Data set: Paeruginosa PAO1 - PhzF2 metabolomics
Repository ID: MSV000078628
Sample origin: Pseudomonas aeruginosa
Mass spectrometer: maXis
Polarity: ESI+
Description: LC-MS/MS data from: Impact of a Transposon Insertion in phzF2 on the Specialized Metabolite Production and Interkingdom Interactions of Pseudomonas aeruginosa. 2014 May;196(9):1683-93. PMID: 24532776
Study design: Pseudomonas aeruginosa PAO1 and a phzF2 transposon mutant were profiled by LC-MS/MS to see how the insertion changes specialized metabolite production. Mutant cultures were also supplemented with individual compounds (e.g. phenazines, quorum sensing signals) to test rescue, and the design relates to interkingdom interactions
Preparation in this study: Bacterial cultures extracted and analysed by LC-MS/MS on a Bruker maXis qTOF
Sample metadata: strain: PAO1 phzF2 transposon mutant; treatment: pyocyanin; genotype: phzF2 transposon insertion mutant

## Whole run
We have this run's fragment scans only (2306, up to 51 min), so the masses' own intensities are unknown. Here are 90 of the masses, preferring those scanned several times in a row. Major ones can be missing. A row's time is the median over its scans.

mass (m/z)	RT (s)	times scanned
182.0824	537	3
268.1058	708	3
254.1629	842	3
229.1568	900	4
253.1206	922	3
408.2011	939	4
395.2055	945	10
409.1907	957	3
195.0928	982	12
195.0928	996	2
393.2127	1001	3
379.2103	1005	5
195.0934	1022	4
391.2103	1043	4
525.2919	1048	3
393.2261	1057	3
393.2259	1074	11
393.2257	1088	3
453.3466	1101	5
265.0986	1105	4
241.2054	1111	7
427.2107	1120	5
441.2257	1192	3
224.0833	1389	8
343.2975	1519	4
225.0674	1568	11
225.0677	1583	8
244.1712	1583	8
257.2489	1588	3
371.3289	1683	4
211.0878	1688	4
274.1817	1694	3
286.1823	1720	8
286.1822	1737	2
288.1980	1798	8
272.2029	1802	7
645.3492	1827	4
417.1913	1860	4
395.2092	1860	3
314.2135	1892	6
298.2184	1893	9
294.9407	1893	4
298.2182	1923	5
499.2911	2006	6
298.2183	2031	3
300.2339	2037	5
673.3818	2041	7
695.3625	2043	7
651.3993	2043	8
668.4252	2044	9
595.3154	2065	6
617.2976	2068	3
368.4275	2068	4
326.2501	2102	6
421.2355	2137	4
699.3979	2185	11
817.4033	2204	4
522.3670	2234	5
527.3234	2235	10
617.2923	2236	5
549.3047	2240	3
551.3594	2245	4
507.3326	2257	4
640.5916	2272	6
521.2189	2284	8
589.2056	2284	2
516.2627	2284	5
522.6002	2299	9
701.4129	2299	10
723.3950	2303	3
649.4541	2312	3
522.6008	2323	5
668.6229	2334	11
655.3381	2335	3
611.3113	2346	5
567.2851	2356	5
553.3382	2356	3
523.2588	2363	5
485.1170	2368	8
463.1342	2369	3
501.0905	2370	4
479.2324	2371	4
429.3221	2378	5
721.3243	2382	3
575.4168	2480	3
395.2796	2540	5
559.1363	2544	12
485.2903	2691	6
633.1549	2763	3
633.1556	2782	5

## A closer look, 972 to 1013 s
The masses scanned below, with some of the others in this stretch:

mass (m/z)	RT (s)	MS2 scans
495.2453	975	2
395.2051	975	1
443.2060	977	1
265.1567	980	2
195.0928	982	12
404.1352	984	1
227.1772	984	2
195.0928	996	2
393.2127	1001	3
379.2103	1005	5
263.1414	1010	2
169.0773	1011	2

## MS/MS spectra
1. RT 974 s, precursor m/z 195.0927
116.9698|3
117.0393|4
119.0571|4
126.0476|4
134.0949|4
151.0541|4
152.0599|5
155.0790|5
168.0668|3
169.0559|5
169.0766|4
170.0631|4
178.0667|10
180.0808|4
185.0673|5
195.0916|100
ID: Ion formula probably C13H11N2+.

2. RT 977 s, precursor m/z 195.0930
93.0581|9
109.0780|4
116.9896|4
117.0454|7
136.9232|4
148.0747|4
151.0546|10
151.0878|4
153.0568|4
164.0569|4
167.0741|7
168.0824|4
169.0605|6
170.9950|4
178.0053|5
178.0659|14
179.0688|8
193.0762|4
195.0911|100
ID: The ion is C13H11N2+.

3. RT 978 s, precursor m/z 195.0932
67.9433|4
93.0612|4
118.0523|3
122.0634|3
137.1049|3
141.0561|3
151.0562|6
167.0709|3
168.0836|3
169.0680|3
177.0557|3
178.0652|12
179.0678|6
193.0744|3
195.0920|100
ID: The ion is C13H11N2+.

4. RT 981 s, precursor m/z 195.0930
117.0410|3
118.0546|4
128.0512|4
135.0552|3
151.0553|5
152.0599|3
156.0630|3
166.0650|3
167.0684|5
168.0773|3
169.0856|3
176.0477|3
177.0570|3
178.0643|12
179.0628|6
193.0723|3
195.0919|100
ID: The ion is C13H11N2+.

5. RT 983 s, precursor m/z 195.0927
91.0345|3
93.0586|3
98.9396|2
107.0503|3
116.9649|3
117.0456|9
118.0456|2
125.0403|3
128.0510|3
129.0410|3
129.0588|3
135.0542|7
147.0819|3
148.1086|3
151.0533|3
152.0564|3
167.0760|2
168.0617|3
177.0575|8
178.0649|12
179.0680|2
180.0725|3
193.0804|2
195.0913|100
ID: The ion is C13H11N2+.

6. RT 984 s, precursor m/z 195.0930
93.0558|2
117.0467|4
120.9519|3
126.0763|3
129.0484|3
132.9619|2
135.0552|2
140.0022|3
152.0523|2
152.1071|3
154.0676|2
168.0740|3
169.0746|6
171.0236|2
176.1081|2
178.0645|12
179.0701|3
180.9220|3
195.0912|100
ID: Ion formula probably C13H11N2+.

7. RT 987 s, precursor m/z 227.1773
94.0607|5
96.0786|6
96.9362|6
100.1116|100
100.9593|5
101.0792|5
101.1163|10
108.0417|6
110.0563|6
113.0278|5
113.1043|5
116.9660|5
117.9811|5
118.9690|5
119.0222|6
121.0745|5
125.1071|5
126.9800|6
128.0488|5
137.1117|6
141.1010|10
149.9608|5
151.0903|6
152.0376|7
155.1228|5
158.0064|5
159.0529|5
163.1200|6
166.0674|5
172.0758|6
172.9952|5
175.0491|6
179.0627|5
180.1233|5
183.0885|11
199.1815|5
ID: Ion formula probably C12H23N2O2+.
Peaks:
  100.1116 C6H14N+
  125.1071 C7H13N2+

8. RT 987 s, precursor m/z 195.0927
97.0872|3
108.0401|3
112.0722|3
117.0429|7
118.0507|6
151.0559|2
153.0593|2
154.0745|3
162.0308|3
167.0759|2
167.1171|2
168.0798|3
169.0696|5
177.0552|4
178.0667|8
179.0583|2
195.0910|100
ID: Ion formula probably C13H11N2+.

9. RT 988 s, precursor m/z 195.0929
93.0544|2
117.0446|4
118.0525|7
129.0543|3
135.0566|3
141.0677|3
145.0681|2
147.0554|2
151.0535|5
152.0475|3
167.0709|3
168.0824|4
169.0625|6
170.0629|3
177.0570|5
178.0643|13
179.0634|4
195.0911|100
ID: The ion is C13H11N2+.

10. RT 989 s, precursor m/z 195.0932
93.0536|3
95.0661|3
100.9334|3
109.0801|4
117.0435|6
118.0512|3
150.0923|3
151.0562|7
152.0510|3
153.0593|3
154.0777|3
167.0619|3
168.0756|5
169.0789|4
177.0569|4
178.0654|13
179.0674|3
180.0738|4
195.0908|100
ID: The ion is C13H11N2+.

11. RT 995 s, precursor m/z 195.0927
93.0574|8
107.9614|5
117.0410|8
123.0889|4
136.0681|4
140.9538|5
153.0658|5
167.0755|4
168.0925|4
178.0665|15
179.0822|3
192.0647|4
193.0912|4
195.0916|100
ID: Ion formula probably C13H11N2+.

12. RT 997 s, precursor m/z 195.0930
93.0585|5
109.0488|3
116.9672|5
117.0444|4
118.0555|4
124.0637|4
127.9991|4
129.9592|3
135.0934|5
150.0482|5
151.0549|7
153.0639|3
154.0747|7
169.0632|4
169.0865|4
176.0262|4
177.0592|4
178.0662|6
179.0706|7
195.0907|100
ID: The ion is C13H11N2+.

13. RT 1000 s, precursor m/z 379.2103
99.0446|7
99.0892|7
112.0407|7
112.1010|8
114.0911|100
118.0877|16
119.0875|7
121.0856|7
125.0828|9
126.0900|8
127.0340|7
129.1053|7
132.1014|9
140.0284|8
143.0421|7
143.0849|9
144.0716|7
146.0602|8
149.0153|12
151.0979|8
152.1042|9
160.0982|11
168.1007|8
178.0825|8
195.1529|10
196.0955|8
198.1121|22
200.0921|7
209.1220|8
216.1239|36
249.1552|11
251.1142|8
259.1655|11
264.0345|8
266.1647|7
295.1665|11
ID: Ion formula probably C16H31N2O8+. A better scan would help confirm this.
Peaks:
  99.0446 C5H7O2+
  114.0911 C6H12NO+
  121.0856 C5H13O3+
  132.1014 C6H14NO2+
  143.0849 C11H11+
  146.0602 C9H8NO+
  168.1007 C9H14NO2+
  196.0955 C10H14NO3+
  198.1121 C10H16NO3+
  200.0921 C9H14NO4+
  216.1239 C10H18NO4+
  259.1655 C12H23N2O4+
  295.1665 C15H23N2O4+

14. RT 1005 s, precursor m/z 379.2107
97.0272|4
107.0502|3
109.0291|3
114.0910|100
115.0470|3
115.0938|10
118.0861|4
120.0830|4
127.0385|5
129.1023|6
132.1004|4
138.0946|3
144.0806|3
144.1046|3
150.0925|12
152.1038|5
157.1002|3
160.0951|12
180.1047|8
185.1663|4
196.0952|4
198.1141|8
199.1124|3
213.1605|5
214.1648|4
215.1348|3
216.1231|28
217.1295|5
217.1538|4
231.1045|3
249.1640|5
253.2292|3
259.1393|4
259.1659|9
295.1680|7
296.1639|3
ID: Ion formula probably C16H31N2O8+. A better scan would help confirm this.
Peaks:
  114.0910 C6H12NO+
  118.0861 C5H12NO2+
  127.0385 C6H7O3+
  129.1023 C6H13N2O+
  213.1605 C11H21N2O2+
  216.1231 C10H18NO4+
  259.1659 C12H23N2O4+

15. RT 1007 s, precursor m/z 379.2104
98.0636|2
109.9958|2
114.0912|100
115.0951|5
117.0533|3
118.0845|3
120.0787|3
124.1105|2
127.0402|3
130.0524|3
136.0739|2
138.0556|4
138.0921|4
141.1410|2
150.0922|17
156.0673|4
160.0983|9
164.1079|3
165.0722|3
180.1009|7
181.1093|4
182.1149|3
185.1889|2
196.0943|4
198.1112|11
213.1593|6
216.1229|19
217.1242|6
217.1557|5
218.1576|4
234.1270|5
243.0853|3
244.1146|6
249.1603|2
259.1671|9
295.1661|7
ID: Ion formula probably C16H31N2O8+.
Peaks:
  114.0912 C6H12NO+
  180.1009 C10H14NO2+
  198.1112 C10H16NO3+
  213.1593 C11H21N2O2+
  216.1229 C10H18NO4+
  217.1557 C10H21N2O3+
  295.1661 C15H23N2O4+

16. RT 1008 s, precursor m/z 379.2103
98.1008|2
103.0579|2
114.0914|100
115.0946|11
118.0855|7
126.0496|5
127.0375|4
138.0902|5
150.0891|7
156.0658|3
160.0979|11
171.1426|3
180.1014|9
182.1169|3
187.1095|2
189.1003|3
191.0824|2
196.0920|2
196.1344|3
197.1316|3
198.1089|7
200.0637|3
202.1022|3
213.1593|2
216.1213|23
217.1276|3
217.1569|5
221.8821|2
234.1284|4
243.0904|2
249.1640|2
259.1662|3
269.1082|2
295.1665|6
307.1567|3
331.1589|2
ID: Fragments with one fitting formula: 118.0855 C5H12NO2+, 114.0914 C6H12NO+.

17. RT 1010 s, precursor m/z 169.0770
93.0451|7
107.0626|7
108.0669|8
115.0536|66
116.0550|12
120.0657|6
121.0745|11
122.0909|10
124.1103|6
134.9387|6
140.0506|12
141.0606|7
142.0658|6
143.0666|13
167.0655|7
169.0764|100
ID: The ion is C11H9N2+. A better scan would help confirm this.

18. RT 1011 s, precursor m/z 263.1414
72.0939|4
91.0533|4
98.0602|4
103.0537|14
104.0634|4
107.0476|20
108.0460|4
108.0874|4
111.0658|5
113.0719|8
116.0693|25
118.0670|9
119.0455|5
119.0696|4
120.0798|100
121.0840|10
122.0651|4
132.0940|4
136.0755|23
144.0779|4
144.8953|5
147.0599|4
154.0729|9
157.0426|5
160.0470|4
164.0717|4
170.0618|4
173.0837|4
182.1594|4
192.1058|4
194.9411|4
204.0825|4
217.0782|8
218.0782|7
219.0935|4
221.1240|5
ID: C14H19N2O3+; most likely C14H18N2O3 as [M+H]+. No structure assigned. Class: Carboxylic acids and derivatives.
Peaks:
  91.0533 C7H7+
  103.0537 C8H7+
  119.0455 C3H7N2O3+
  120.0798 C8H10N+
  136.0755 C8H10NO+

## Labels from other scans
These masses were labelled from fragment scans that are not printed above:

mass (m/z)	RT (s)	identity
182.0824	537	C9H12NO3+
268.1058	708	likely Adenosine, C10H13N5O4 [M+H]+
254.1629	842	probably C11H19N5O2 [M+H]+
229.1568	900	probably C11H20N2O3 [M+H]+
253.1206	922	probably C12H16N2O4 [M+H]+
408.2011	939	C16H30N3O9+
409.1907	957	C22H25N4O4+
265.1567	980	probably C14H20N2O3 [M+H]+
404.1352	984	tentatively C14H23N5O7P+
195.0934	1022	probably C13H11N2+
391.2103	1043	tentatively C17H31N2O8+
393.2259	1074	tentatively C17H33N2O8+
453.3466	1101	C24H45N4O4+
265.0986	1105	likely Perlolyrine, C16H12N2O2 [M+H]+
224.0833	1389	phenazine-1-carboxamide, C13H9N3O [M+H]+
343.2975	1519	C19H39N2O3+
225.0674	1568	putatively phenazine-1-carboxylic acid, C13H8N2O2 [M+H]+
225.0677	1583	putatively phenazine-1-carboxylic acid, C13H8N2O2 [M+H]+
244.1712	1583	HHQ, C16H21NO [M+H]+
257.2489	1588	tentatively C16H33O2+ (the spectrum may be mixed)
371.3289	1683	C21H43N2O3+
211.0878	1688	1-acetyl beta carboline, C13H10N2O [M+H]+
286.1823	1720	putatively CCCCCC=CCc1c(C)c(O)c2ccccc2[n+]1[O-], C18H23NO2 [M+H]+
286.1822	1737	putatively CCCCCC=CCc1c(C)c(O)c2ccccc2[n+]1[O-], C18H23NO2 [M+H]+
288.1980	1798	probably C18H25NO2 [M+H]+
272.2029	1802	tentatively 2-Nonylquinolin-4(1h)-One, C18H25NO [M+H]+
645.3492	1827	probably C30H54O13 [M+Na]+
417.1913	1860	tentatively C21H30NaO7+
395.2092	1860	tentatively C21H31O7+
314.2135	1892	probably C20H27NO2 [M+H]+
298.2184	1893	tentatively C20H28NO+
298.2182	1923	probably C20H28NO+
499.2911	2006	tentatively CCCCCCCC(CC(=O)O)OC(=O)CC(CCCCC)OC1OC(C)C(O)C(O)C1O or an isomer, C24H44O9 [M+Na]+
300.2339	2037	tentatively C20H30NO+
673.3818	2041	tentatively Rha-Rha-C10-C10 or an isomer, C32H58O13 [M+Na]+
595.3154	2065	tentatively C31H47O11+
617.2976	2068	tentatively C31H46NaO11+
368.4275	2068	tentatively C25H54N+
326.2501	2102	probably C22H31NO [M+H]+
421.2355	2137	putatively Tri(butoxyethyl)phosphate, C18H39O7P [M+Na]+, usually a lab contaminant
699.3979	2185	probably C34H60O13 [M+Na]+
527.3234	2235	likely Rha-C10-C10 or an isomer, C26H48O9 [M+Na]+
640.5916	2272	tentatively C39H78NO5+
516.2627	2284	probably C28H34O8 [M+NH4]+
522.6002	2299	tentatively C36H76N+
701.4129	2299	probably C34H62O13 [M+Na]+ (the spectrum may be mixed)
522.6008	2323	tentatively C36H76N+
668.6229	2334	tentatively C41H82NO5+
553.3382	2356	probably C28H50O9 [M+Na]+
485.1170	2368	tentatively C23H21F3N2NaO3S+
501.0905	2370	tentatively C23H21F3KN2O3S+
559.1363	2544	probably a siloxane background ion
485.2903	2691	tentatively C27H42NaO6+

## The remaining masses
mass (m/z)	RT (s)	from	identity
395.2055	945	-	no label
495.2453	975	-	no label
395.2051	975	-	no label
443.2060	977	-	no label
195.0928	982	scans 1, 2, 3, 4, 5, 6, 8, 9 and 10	tentatively C13H11N2+
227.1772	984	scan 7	tentatively C12H23N2O2+
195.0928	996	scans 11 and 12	tentatively C13H11N2+
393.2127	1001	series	likely a PEG-type polymer or detergent, one of a series with steps of C2H4O
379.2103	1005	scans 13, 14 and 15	tentatively C16H31N2O8+
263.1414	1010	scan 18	probably C14H18N2O3 [M+H]+
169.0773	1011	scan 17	probably C11H9N2+
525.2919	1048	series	likely a PEG-type polymer or detergent, one of a series with steps of C2H4O
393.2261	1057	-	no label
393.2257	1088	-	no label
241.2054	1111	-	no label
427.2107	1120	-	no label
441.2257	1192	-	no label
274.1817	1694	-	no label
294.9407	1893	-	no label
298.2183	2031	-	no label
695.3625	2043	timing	probably [M+2Na-H]+ of the molecule that gives 673.3818 (tentatively Rha-Rha-C10-C10 or an isomer)
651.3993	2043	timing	probably [M+H]+ of the molecule that gives 673.3818 (tentatively Rha-Rha-C10-C10 or an isomer)
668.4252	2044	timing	probably [M+NH4]+ of the molecule that gives 673.3818 (tentatively Rha-Rha-C10-C10 or an isomer)
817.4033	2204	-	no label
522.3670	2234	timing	probably [M+NH4]+ of the molecule that gives 527.3234 (likely Rha-C10-C10 or an isomer)
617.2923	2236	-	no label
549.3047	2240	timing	probably [M+2Na-H]+ of the molecule that gives 527.3234 (likely Rha-C10-C10 or an isomer)
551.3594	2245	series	likely a PEG-type polymer or detergent, one of a series with steps of C2H4O
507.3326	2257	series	likely a PEG-type polymer or detergent, one of a series with steps of C2H4O
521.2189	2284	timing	probably [M+Na]+ of the molecule that gives 516.2627 (C28H34O8)
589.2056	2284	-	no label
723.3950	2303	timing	probably [M+2Na-H]+ of the molecule that gives 701.4129 (C34H62O13)
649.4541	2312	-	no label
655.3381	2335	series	likely a PEG-type polymer or detergent, one of a series with steps of C2H4O
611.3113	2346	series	likely a PEG-type polymer or detergent, one of a series with steps of C2H4O
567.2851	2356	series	likely a PEG-type polymer or detergent, one of a series with steps of C2H4O
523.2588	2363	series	likely a PEG-type polymer or detergent, one of a series with steps of C2H4O
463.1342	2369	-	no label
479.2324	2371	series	likely a PEG-type polymer or detergent, one of a series with steps of C2H4O
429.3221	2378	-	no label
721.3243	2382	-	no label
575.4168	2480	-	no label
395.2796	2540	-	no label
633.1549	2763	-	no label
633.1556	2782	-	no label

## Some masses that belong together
- At 2041 s, 4 masses probably come from one molecule, tentatively Rha-Rha-C10-C10 or an isomer (C32H58O13): 673.3818 [M+Na]+, 651.3993 [M+H]+, 668.4252 [M+NH4]+ and 695.3625 [M+2Na-H]+.
- At 2235 s, 3 masses probably come from one molecule, likely Rha-C10-C10 or an isomer (C26H48O9): 527.3234 [M+Na]+, 522.3670 [M+NH4]+ and 549.3047 [M+2Na-H]+.
- At 2284 s, 2 masses probably come from one molecule, C28H34O8: 516.2627 [M+NH4]+ and 521.2189 [M+Na]+.
- At 2299 s, 2 masses probably come from one molecule, C34H62O13: 701.4129 [M+Na]+ and 723.3950 [M+2Na-H]+.